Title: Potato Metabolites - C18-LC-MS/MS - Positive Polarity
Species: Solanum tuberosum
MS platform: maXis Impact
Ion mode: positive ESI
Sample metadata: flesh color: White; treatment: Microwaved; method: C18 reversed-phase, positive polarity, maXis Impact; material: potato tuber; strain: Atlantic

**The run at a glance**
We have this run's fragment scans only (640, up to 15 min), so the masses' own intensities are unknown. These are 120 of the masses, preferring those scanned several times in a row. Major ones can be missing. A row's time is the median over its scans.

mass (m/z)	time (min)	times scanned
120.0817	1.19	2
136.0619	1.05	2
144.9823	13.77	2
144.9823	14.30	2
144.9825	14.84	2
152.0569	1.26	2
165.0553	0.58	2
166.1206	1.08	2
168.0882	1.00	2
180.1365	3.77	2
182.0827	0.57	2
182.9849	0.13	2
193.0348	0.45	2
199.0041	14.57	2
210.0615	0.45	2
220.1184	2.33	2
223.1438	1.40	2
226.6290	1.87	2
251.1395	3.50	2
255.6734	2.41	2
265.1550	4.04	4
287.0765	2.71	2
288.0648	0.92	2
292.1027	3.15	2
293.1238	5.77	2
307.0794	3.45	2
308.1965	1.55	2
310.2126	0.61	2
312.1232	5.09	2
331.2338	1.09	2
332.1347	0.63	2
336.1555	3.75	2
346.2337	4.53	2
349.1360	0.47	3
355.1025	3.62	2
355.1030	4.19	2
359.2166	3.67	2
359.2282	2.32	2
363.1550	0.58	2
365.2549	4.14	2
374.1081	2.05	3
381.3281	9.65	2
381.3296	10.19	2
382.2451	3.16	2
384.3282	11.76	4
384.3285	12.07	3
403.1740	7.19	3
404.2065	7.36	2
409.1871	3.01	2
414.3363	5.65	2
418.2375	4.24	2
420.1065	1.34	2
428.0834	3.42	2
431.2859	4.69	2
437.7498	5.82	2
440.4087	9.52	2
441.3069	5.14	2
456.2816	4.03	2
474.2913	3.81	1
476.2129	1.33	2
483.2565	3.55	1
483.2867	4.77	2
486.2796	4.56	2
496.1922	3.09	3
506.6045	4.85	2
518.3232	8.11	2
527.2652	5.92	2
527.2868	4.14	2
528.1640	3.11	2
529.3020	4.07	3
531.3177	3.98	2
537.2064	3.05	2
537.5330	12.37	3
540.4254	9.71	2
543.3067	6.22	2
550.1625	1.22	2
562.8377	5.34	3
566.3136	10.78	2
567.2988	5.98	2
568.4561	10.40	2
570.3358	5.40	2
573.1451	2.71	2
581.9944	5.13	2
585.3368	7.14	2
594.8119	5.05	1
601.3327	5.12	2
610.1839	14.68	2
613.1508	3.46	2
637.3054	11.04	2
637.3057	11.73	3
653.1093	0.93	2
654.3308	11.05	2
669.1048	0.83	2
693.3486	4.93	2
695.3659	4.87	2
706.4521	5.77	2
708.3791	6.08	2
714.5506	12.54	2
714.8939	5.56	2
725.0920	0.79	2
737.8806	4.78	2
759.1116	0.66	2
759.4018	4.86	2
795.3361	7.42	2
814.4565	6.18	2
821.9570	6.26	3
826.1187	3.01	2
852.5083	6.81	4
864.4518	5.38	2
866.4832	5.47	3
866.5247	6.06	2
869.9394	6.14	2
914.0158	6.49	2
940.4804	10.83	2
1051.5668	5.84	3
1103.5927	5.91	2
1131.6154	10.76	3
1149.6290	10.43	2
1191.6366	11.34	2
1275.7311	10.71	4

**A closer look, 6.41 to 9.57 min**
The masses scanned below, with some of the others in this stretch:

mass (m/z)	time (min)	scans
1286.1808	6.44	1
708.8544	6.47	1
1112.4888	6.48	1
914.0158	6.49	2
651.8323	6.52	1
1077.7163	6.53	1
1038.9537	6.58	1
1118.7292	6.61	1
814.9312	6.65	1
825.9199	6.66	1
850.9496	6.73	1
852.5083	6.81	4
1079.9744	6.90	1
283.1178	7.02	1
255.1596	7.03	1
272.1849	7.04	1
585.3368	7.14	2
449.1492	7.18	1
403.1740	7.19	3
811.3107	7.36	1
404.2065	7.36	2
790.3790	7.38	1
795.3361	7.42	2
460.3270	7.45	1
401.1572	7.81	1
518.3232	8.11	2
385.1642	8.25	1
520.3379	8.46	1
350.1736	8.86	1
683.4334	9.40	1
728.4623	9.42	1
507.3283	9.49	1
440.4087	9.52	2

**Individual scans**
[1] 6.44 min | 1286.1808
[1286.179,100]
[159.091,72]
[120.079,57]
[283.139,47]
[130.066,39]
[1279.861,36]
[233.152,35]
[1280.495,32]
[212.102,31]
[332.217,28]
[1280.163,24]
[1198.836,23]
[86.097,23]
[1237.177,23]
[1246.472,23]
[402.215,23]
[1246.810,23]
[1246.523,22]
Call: Small ions: 130.066 C9H8N+, 86.097 C5H12N+. Commonly read as 130.066 (indole methylene), 86.097 (leucine or isoleucine immonium), though other structures fit. No confident formula. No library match.

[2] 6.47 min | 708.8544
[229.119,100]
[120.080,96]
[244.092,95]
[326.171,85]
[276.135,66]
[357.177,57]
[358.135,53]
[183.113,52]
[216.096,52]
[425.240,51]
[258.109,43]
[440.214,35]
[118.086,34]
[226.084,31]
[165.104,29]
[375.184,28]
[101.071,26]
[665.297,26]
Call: Small ions: 118.086 C5H12NO2+, 101.071 C4H9N2O+. No confident formula. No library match.

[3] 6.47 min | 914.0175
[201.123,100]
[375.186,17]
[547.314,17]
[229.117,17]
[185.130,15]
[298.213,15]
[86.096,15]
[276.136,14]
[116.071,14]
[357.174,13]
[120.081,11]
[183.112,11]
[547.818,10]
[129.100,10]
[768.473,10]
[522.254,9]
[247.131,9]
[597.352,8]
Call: Small ions: 120.081 C8H10N+, 116.071 C5H10NO2+, 86.096 C5H12N+. No confident formula. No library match.

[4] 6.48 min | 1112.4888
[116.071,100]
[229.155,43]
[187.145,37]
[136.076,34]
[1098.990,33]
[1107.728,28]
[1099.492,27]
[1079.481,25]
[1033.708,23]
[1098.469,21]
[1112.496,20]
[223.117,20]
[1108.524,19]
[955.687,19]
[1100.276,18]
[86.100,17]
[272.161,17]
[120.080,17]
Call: Small ions: 116.071 C5H10NO2+. No confident formula. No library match.

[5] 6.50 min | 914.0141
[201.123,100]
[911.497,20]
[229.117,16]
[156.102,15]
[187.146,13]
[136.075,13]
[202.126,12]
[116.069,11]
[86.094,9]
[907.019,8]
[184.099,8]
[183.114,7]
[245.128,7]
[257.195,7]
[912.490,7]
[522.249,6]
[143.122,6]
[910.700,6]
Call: Small ions: 116.069 C5H10NO2+. No confident formula. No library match.

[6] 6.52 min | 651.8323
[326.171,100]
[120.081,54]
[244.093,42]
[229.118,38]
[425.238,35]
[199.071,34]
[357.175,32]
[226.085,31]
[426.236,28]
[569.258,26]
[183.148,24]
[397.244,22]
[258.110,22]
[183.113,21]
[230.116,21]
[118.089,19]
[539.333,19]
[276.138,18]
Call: Small ions: 120.081 C8H10N+. Commonly read as 120.081 (phenylalanine immonium), though other structures fit. No confident formula. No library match.

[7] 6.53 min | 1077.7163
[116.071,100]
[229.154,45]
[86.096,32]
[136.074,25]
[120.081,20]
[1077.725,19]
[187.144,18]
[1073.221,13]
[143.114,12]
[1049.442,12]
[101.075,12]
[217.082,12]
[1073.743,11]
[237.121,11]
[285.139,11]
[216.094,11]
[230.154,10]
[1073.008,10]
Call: Small ions: 120.081 C8H10N+, 116.071 C5H10NO2+, 86.096 C5H12N+. Commonly read as 120.081 (phenylalanine immonium), 86.096 (leucine or isoleucine immonium), though other structures fit. No confident formula. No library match.

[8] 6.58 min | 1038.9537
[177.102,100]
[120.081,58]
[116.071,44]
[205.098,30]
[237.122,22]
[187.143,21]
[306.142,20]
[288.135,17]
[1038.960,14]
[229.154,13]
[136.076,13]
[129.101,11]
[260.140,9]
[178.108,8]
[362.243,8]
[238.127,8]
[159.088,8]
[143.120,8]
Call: Small ions: 136.076 C8H10NO+, 120.081 C8H10N+, 116.071 C5H10NO2+. Commonly read as 120.081 (phenylalanine immonium), though other structures fit. No confident formula. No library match.

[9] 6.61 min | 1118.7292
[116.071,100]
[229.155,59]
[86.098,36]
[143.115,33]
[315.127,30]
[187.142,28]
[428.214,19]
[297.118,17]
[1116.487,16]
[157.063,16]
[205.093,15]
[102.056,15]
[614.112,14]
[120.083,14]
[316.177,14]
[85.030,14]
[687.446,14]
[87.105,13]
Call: Tentative composition C54H96N13O12+.
Possible structures for C54H92N12O12 [M+NH4]+ (probability):
- Permetin A, CCC(C)C1CC(=O)NC(CCN)C(=O)NC(C(C)CC)C(=O)NC(CCN)C(=O)NC(Cc2ccccc2)C(=O)NC(CC(C)C)C(=O)NC(CCN)C(=O)NC(C(C)C)C(=O)NC(CC(C)C)C(=O)NC(CO)C(=O)O1, p=19%
- CCC(C)C1NC(=O)C(C(C)N)NC(=O)CC(C(C)C)OC(=O)C(C(C)O)NC(=O)C(CC(C)C)NC(=O)C(C(C)C)NC(=O)C(C(C)N)NC(=O)C(CC(C)C)NC(=O)C(Cc2ccccc2)NC(=O)C(C(C)N)NC1=O, p=4%
- other, p=77%
Annotated peaks:
- m/z 116.071 C5H10NO2+
- m/z 157.063 C9H7N3+•
- m/z 229.155 C11H21N2O3+

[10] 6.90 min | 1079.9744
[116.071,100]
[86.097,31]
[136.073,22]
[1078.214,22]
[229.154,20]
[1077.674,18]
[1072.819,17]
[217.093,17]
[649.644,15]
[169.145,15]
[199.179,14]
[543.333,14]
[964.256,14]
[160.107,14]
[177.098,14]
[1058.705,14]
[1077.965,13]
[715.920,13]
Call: Small ions: 160.107 C6H14N3O2+, 116.071 C5H10NO2+, 86.097 C5H12N+. Commonly read as 86.097 (leucine or isoleucine immonium), though other structures fit. No confident formula. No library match.

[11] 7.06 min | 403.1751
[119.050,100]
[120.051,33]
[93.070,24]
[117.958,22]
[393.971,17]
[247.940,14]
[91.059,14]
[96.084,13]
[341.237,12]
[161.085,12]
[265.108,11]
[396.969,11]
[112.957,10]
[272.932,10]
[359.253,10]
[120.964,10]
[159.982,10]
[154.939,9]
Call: Tentative composition C22H27O7+. Much of the strong signal is not assigned to this ion.

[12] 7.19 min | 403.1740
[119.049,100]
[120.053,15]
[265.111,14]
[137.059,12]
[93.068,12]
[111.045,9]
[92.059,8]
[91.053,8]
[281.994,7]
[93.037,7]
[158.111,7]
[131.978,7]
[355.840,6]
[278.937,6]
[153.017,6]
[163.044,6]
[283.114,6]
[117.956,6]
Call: Tentative composition C22H27O7+.
Annotated peaks:
- m/z 91.053 C7H7+
- m/z 111.045 C6H7O2+
- m/z 119.049 C8H7O+
- m/z 137.059 C8H9O2+
- m/z 153.017 C7H5O4+

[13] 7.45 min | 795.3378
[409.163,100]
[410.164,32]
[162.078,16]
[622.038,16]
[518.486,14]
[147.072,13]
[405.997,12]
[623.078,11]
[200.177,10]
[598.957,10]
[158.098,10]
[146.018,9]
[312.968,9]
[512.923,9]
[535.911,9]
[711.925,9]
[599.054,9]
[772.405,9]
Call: Tentative composition C44H52NaO12+. This ion alone may not settle the call.

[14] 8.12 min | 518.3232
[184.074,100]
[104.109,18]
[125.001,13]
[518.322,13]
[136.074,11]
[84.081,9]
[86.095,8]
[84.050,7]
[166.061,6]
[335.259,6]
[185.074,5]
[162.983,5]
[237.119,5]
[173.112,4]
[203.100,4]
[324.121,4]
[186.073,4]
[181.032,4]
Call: A weak lead: LPC 18:3, C26H48NO7P, [M+H]+.
Annotated peaks:
- m/z 84.081 C5H10N+
- m/z 86.095 C5H12N+
- m/z 184.074 C5H15NO4P+
- m/z 324.121 C12H23NO7P+ (loss of C14H26)
- m/z 335.259 C21H35O3+ (loss of C5H14NO4P)
- m/z 518.322 C26H49NO7P+ precursor

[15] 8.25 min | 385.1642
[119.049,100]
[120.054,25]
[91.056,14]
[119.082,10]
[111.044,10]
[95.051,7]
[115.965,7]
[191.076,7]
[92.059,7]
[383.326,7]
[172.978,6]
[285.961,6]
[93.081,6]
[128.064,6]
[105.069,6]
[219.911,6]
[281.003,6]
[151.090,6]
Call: Tentative composition C22H25O6+.
Possible structures for C22H24O6 [M+H]+ (probability):
- Cc1ccc(OCOC2COC3C(OC(=O)c4ccc(C)cc4)COC23)cc1, p=21%
- COC1CC(OC(=O)c2ccc(C)cc2)C(OC(=O)c2ccc(C)cc2)CO1, p=6%
- other, p=73%
Annotated peaks:
- m/z 105.069 C8H9+
- m/z 111.044 C6H7O2+
- m/z 119.049 C8H7O+

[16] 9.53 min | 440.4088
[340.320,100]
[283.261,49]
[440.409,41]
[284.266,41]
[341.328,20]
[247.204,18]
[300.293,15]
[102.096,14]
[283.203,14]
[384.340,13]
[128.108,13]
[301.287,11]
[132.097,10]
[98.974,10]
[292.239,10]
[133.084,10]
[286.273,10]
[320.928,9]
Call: Tentative composition C27H54NO3+.
Annotated peaks:
- m/z 128.108 C7H14NO+
- m/z 283.261 C18H35O2+ (loss of C9H19NO)
- m/z 340.320 C21H42NO2+ (loss of C6H12O)
- m/z 440.409 C27H54NO3+ precursor

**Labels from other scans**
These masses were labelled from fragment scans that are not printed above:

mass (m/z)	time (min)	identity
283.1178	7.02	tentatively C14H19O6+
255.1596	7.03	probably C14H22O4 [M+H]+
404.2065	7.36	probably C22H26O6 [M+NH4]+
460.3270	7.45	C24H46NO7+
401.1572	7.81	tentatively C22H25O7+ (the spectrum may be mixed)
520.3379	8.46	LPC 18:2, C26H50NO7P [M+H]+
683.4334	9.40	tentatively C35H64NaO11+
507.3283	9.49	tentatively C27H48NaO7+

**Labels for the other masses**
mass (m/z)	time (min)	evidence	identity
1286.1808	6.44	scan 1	unknown
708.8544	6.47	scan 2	unknown
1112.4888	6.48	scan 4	unknown
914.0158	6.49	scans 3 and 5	unknown
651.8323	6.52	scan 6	unknown
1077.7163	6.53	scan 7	unknown
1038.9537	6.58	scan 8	unknown
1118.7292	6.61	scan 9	tentatively C54H96N13O12+
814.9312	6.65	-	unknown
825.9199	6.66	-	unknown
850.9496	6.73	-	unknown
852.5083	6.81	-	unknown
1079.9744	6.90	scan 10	unknown
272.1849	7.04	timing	probably [M+NH4]+ of the molecule that gives 255.1596 (C14H22O4)
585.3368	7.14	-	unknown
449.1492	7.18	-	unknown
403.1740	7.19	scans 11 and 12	tentatively C22H27O7+ (the spectrum may be mixed)
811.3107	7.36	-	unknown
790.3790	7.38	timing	probably [2M+NH4]+ of the molecule that gives 404.2065 (C22H26O6)
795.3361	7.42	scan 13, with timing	probably [2M+Na]+ of the molecule that gives 404.2065 (C22H26O6)
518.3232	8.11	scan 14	tentatively LPC 18:3, C26H48NO7P [M+H]+
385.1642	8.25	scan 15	tentatively C22H25O6+
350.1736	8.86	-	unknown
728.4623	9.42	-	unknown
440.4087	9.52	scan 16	tentatively C27H54NO3+

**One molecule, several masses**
- At 7.03 min, 2 masses probably come from one molecule, C14H22O4: 255.1596 [M+H]+ and 272.1849 [M+NH4]+.
- At 7.36 min, 3 masses probably come from one molecule, C22H26O6: 404.2065 [M+NH4]+, 795.3361 [2M+Na]+ and 790.3790 [2M+NH4]+.